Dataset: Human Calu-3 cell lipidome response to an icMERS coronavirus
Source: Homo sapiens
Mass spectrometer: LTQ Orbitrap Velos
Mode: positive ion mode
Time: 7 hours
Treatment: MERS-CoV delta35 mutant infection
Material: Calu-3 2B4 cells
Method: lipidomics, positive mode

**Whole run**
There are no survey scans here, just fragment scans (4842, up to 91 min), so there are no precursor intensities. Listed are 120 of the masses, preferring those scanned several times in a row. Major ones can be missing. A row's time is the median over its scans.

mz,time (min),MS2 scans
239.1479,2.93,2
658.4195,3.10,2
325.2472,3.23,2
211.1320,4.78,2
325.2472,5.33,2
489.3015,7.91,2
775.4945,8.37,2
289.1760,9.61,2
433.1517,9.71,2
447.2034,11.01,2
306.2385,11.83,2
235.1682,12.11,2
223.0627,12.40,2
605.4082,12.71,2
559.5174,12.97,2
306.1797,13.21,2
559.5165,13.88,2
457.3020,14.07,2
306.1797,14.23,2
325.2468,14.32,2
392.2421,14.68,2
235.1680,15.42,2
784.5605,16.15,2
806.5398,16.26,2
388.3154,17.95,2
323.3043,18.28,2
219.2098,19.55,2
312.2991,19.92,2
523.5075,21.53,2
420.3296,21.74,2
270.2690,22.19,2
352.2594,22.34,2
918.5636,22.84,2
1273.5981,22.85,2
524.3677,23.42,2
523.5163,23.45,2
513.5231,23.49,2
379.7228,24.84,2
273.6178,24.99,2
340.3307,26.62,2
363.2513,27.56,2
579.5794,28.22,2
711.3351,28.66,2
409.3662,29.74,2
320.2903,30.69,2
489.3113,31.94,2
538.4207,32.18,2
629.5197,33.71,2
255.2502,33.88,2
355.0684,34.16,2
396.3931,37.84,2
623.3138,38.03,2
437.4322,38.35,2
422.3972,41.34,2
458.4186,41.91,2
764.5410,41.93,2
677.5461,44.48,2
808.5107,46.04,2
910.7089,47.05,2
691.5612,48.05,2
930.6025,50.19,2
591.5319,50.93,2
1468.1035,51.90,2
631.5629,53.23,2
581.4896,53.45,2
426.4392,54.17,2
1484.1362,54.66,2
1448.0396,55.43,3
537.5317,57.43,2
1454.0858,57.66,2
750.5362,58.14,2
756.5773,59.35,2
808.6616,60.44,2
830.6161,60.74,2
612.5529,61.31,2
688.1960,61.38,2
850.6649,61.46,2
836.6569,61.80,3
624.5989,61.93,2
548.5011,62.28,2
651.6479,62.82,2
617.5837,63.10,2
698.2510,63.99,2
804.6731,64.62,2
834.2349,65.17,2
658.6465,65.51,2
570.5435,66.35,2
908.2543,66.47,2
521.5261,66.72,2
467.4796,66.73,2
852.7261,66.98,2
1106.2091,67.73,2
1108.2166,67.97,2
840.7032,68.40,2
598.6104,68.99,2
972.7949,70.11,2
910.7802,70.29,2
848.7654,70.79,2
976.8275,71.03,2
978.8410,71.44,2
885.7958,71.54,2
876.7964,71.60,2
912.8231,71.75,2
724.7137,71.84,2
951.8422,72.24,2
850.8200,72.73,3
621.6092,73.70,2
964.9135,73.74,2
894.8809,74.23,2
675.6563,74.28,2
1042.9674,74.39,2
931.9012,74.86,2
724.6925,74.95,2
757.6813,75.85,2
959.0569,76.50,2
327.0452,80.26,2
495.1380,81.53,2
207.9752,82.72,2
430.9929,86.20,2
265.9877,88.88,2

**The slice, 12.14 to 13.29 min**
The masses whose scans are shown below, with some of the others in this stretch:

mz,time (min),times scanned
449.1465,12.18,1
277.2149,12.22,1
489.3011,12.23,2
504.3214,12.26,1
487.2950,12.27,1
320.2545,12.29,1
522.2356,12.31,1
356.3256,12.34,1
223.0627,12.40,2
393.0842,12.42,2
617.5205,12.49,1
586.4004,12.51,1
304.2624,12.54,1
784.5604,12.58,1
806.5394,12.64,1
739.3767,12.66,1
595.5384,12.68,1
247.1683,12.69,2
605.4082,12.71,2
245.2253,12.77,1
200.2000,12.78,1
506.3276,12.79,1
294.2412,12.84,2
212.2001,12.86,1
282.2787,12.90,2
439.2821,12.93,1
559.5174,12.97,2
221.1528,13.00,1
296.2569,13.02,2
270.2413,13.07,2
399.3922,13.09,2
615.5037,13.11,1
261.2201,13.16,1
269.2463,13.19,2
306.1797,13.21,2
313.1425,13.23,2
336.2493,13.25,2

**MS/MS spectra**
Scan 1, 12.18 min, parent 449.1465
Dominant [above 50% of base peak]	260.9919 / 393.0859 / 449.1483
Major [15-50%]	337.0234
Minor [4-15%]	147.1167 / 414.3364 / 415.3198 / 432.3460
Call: Mass differences fit C4H8 to 393.0859. Low-mass fragments fit 147.1167 C11H15+. Ranked ion formulas (unconfirmed): C20H25N4O6S+, score 0.38; C19H31O8P2+, score 0.35; C24H27NaO5P+, score 0.15. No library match.

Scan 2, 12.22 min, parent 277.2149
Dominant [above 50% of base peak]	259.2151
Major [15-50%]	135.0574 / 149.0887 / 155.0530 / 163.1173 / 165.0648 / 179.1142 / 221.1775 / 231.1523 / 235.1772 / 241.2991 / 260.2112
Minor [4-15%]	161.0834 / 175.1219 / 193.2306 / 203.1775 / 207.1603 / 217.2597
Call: The ion is C18H29O2+. A better scan would help confirm this. Much of the strong signal is not assigned to this ion.

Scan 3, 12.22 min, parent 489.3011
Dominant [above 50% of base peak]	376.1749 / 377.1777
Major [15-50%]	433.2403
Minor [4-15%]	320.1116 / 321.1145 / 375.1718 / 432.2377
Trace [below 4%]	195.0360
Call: Best ion formula, uncertain: C29H44O4P+. The selected precursor is its M+2 isotope peak.

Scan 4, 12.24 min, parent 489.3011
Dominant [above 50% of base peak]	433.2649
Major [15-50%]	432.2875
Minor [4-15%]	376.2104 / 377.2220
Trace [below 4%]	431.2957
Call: Ion C29H44O4P+, likely [M+H]+ of C29H43O4P; structure open. The selected precursor is its M+2 isotope peak.

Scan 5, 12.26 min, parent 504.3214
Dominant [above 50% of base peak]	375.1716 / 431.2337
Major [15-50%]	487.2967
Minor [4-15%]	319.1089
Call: Best ion formula, uncertain: C29H47NO4P+.
Fragment ions: 487.2967: C29H44O4P+ loss of NH3 | 431.2337: C25H36O4P+ loss of C4H11N | 375.1716: C21H28O4P+ | 319.1089: C17H20O4P+
Chance of each structure for C29H43O4P [M+NH4]+: CC(C)(C)c1cc2c(c(C(C)(C)C)c1)OP(=O)(O)Oc1c(cc(C(C)(C)C)cc1C(C)(C)C)C2 (0.47) | something else (0.53)

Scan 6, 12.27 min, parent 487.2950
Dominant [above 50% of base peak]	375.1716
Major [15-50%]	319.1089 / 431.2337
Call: Tentatively CC(C)(C)c1cc2c(c(C(C)(C)C)c1)OP(=O)(O)Oc1c(cc(C(C)(C)C)cc1C(C)(C)C)C2 (C29H43O4P, [M+H]+). Likely class: Organic phosphoric acids and derivatives.
Fragment ions: 431.2337: C25H36O4P+ loss of C4H8 | 375.1716: C21H28O4P+ | 319.1089: C17H20O4P+
Chance of each structure for C29H43O4P [M+H]+: CC(C)(C)c1cc2c(c(C(C)(C)C)c1)OP(=O)(O)Oc1c(cc(C(C)(C)C)cc1C(C)(C)C)C2 (0.54) | CC(C)(C)c1ccc2c(C(C)(C)C)c1Cc1c(C(C)(C)C)ccc(c1C(C)(C)C)OP(=O)(O)O2 (0.04) | COP1(=O)Oc2c(cc(C(C)(C)C)cc2C(C)(C)C)-c2cc(C(C)(C)C)cc(C(C)(C)C)c2O1 (0.04) | CC(C)(C)c1cc2c(c(C(C)(C)C)c1)Cc1c(cc(C(C)(C)C)cc1C(C)(C)C)OP(=O)(O)O2 (0.04) | something else (0.34)

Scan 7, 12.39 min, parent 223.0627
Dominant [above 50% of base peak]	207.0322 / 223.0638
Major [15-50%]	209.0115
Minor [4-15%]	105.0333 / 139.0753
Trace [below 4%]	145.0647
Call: Likely siloxane background ion.

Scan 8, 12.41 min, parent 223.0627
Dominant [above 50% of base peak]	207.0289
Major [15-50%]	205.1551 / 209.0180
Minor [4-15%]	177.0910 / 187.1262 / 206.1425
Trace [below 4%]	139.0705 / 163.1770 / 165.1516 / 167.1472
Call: Likely siloxane background ion. A better scan would help confirm this.

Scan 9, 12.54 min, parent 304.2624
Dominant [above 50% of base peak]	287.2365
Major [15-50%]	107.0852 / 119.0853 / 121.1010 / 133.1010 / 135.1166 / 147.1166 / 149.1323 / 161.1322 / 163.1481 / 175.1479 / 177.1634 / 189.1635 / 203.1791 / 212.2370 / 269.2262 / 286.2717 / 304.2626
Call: Ion C20H34NO+, likely [M+H]+ of C20H33NO; structure open. Likely class: Fatty Acyls.
Fragment ions: 304.2626: C20H34NO+ (precursor) | 287.2365: C20H31O+ loss of NH3 | 269.2262: C20H29+ loss of H2O + NH3 | 212.2370: C14H30N+ loss of C6H4O | 203.1791: C15H23+ | 189.1635: C14H21+ | 177.1634: C13H21+ | 175.1479: C13H19+ | 163.1481: C12H19+ | 161.1322: C12H17+ | 149.1323: C11H17+ | 147.1166: C11H15+ | 135.1166: C10H15+ | 133.1010: C10H13+ | 121.1010: C9H13+ | 119.0853: C9H11+ | 107.0852: C8H11+

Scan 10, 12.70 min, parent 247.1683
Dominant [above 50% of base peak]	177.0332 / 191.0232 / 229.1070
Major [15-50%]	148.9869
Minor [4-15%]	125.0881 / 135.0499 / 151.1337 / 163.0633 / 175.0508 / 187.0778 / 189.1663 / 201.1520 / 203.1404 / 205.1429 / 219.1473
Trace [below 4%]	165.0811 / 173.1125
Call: The ion is C16H23O2+. A better scan would help confirm this. Much of the strong signal is not assigned to this ion.

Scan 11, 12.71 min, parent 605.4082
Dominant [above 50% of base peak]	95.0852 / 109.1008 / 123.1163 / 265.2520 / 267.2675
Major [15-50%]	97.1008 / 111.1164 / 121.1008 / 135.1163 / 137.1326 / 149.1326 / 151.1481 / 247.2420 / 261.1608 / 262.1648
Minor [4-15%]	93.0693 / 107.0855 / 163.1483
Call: Low-mass fragments fit 163.1483 C12H19+, 151.1481 C11H19+, 149.1326 C11H17+, 137.1326 C10H17+, 135.1163 C10H15+, 123.1163 C9H15+, 121.1008 C9H13+, 111.1164 C8H15+, 109.1008 C8H13+, 107.0855 C8H11+, 97.1008 C7H13+, 95.0852 C7H11+, 93.0693 C7H9+. No formula scored well. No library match.

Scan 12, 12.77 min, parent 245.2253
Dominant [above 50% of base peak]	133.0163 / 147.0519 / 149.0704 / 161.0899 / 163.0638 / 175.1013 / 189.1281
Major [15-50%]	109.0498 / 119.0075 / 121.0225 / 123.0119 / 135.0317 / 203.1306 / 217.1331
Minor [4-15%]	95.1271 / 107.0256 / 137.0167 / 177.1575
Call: The ion is C18H29+. A better scan would help confirm this. Much of the strong signal is not assigned to this ion.

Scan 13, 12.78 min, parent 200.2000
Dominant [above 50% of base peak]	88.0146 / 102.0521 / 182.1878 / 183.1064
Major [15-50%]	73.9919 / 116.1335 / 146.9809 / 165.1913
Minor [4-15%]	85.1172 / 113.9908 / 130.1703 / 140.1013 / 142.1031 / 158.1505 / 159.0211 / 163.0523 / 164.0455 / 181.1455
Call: Best ion formula, uncertain: C12H26NO+. Much of the strong signal is not assigned to this ion.

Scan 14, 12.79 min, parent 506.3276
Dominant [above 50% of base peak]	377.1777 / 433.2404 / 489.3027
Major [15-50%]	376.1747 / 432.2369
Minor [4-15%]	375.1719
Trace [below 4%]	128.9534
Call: Mass differences fit NH3 to 489.3027. Ranked ion formulas (unconfirmed): C29H48NO4S+, score 0.65; C23H49NNaO9+, score 0.12. If C29H48NO4S+: assigned ions: 489.3027 C29H45O4S+, 433.2404 C25H37O4S+, 377.1777 C21H29O4S+. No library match.

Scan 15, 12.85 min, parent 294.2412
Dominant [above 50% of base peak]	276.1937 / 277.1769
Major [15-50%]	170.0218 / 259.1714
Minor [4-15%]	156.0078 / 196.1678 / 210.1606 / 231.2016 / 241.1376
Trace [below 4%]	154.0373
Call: Best ion formula, uncertain: C18H32NO2+. A better scan would help confirm this. Much of the strong signal is not assigned to this ion.

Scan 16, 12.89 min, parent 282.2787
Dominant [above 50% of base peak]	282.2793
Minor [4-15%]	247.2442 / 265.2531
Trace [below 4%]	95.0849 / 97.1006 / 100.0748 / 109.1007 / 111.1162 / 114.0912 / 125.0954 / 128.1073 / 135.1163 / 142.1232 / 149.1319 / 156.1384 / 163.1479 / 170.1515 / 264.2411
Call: The ion is C18H36NO+. Likely class: Fatty Acyls.
Fragment ions: 282.2793: C18H36NO+ (precursor) | 265.2531: C18H33O+ loss of NH3 | 156.1384: C9H18NO+ | 149.1319: C11H17+ | 142.1232: C8H16NO+ | 135.1163: C10H15+ | 128.1073: C7H14NO+ | 125.0954: C8H13O+ | 114.0912: C6H12NO+ | 111.1162: C8H15+ | 109.1007: C8H13+ | 100.0748: C5H10NO+ | 97.1006: C7H13+ | 95.0849: C7H11+

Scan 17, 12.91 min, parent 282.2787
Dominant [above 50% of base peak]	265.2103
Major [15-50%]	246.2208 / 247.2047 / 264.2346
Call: The ion is C18H36NO+. A better scan would help confirm this. Much of the strong signal is not assigned to this ion.

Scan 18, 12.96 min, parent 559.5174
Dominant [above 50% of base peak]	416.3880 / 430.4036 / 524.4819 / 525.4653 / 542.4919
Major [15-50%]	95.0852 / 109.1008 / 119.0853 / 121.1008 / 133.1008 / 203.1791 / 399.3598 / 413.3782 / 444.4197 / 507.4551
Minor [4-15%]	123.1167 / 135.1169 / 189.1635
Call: Best ion formula, uncertain: C36H67N2O2+. This ion alone may not settle the call.
Fragment ions: 542.4919: C36H64NO2+ loss of NH3 | 524.4819: C36H62NO+ loss of H2O + NH3 | 444.4197: C30H54NO+ | 430.4036: C29H52NO+ | 416.3880: C28H50NO+ | 413.3782: C29H49O+ | 399.3598: C28H47O+ | 203.1791: C15H23+ | 189.1635: C14H21+ | 135.1169: C10H15+ | 133.1008: C10H13+ | 123.1167: C9H15+ | 121.1008: C9H13+ | 119.0853: C9H11+ | 109.1008: C8H13+ | 95.0852: C7H11+

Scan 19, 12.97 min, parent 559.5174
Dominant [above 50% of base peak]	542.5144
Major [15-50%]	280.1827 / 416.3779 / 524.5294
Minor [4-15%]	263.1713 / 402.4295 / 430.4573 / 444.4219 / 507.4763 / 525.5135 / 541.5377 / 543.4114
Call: Best ion formula, uncertain: C36H67N2O2+. A better scan would help confirm this.

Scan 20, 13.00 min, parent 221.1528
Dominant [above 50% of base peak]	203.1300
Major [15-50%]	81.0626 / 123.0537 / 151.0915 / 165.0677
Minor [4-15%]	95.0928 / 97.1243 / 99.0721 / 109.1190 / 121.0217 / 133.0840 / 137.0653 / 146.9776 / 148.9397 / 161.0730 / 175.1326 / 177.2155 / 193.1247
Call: The ion is C14H21O2+. A better scan would help confirm this. Much of the strong signal is not assigned to this ion.

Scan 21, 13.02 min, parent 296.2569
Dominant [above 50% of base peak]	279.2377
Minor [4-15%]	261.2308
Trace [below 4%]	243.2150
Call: The ion is C18H34NO2+. A better scan would help confirm this. Much of the strong signal is not assigned to this ion.

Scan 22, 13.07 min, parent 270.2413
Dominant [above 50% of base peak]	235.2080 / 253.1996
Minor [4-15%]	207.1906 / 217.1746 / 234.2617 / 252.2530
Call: The ion is C16H32NO2+. A better scan would help confirm this. Much of the strong signal is not assigned to this ion.

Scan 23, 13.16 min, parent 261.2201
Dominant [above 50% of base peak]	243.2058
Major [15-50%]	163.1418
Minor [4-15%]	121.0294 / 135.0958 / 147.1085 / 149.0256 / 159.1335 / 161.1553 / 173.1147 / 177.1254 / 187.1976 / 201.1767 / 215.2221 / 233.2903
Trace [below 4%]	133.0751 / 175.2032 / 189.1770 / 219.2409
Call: Best ion formula, uncertain: C18H29O+. A better scan would help confirm this.

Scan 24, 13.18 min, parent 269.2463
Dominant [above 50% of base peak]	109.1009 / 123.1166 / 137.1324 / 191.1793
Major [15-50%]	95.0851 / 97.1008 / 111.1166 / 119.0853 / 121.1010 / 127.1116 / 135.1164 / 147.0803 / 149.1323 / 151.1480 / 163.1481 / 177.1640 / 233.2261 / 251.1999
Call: Ion C17H33O2+, likely [M+H]+ of C17H32O2; structure open.
Fragment ions: 233.2261: C17H29+ loss of 2 H2O | 191.1793: C14H23+ | 151.1480: C11H19+ | 137.1324: C10H17+ | 135.1164: C10H15+ | 127.1116: C8H15O+ | 123.1166: C9H15+ | 121.1010: C9H13+ | 119.0853: C9H11+ | 111.1166: C8H15+ | 109.1009: C8H13+ | 97.1008: C7H13+ | 95.0851: C7H11+

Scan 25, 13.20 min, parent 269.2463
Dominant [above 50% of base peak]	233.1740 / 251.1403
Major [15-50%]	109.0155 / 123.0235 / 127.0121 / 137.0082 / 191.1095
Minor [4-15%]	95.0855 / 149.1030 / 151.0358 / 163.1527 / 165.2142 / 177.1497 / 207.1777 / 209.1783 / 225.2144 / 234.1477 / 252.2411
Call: Best ion formula, uncertain: C17H33O2+. Much of the strong signal is not assigned to this ion.

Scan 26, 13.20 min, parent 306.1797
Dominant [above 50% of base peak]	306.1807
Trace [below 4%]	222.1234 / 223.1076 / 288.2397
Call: Ion C16H24N3O3+, likely [M+H]+ of C16H23N3O3; structure open.
Fragment ions: 306.1807: C16H24N3O3+ (precursor) | 223.1076: C11H15N2O3+ loss of C5H9N | 222.1234: C11H16N3O2+ loss of C5H8O

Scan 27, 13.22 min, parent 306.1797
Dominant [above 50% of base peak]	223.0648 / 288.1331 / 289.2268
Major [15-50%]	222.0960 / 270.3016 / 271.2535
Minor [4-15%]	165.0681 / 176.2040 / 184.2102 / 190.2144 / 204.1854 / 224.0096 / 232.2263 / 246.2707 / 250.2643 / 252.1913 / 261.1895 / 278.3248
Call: Best ion formula, uncertain: C16H24N3O3+. A better scan would help confirm this. Much of the strong signal is not assigned to this ion.

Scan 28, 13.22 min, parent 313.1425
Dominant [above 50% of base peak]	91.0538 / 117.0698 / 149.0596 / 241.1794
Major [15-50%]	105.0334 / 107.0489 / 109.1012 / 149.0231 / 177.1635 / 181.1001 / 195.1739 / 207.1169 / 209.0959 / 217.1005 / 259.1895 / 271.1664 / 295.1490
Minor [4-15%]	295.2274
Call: Best ion formula, uncertain: C19H21O4+.
Fragment ions: 217.1005: C17H13+ | 209.0959: C15H13O+ | 207.1169: C16H15+ | 181.1001: C14H13+ | 149.0596: C9H9O2+ | 149.0231: C8H5O3+ | 117.0698: C9H9+ | 109.1012: C8H13+ | 107.0489: C7H7O+ | 105.0334: C7H5O+ | 91.0538: C7H7+
Chance of each structure for C19H20O4 [M+H]+: Benzyl butyl phthalate, CCCCOC(=O)c1ccccc1C(=O)OCc1ccccc1 (0.26) | something else (0.74)

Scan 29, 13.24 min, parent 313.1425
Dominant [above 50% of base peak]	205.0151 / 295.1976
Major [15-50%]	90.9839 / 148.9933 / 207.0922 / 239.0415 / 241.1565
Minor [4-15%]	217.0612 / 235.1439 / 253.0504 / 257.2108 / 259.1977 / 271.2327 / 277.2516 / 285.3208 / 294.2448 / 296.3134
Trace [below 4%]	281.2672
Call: Best ion formula, uncertain: C19H21O4+. A better scan would help confirm this. Much of the strong signal is not assigned to this ion.

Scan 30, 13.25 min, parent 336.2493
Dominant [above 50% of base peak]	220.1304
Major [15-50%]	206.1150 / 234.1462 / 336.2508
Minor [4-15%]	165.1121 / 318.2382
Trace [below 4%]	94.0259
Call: Ranked ion formulas (unconfirmed): C18H35NNaO3+, score 0.09. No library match.

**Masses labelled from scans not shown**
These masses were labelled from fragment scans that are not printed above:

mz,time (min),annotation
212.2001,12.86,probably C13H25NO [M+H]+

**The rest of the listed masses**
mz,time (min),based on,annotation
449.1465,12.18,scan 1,not assigned
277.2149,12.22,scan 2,probably C18H29O2+ (the spectrum may be mixed)
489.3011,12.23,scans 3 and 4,perhaps an isotope peak of C29H44O4P+
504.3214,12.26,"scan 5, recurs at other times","tentatively C29H47NO4P+ (perhaps background, or a peak's tail)"
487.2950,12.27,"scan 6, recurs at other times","tentatively CC(C)(C)c1cc2c(c(C(C)(C)C)c1)OP(=O)(O)Oc1c(cc(C(C)(C)C)cc1C(C)(C)C)C2, C29H43O4P [M+H]+, usually a lab contaminant (perhaps background, or a peak's tail)"
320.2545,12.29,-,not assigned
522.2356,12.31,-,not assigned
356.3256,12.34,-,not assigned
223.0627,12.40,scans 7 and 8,probably a siloxane background ion
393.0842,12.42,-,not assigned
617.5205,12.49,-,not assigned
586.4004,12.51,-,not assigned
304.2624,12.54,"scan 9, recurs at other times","probably C20H33NO [M+H]+ (perhaps background, or a peak's tail)"
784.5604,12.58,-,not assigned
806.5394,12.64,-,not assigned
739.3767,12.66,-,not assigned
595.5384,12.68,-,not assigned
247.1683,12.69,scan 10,probably C16H23O2+ (the spectrum may be mixed)
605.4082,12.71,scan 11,not assigned
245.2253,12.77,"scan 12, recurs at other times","probably C18H29+ (the spectrum may be mixed) (perhaps background, or a peak's tail)"
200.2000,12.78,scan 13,tentatively C12H26NO+ (the spectrum may be mixed)
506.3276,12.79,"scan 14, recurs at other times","not assigned (perhaps background, or a peak's tail)"
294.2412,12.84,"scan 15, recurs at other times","tentatively C18H32NO2+ (the spectrum may be mixed) (perhaps background, or a peak's tail)"
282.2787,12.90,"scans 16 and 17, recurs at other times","C18H36NO+ (perhaps background, or a peak's tail)"
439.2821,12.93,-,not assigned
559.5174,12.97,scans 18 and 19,tentatively C36H67N2O2+
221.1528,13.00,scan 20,probably C14H21O2+ (the spectrum may be mixed)
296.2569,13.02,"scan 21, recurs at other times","probably C18H34NO2+ (the spectrum may be mixed) (perhaps background, or a peak's tail)"
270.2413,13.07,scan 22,probably C16H32NO2+ (the spectrum may be mixed)
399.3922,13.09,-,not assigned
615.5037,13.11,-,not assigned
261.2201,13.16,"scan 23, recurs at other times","tentatively C18H29O+ (perhaps background, or a peak's tail)"
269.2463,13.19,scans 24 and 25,probably C17H32O2 [M+H]+
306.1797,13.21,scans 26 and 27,probably C16H23N3O3 [M+H]+
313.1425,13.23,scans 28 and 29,tentatively C19H21O4+
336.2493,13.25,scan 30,not assigned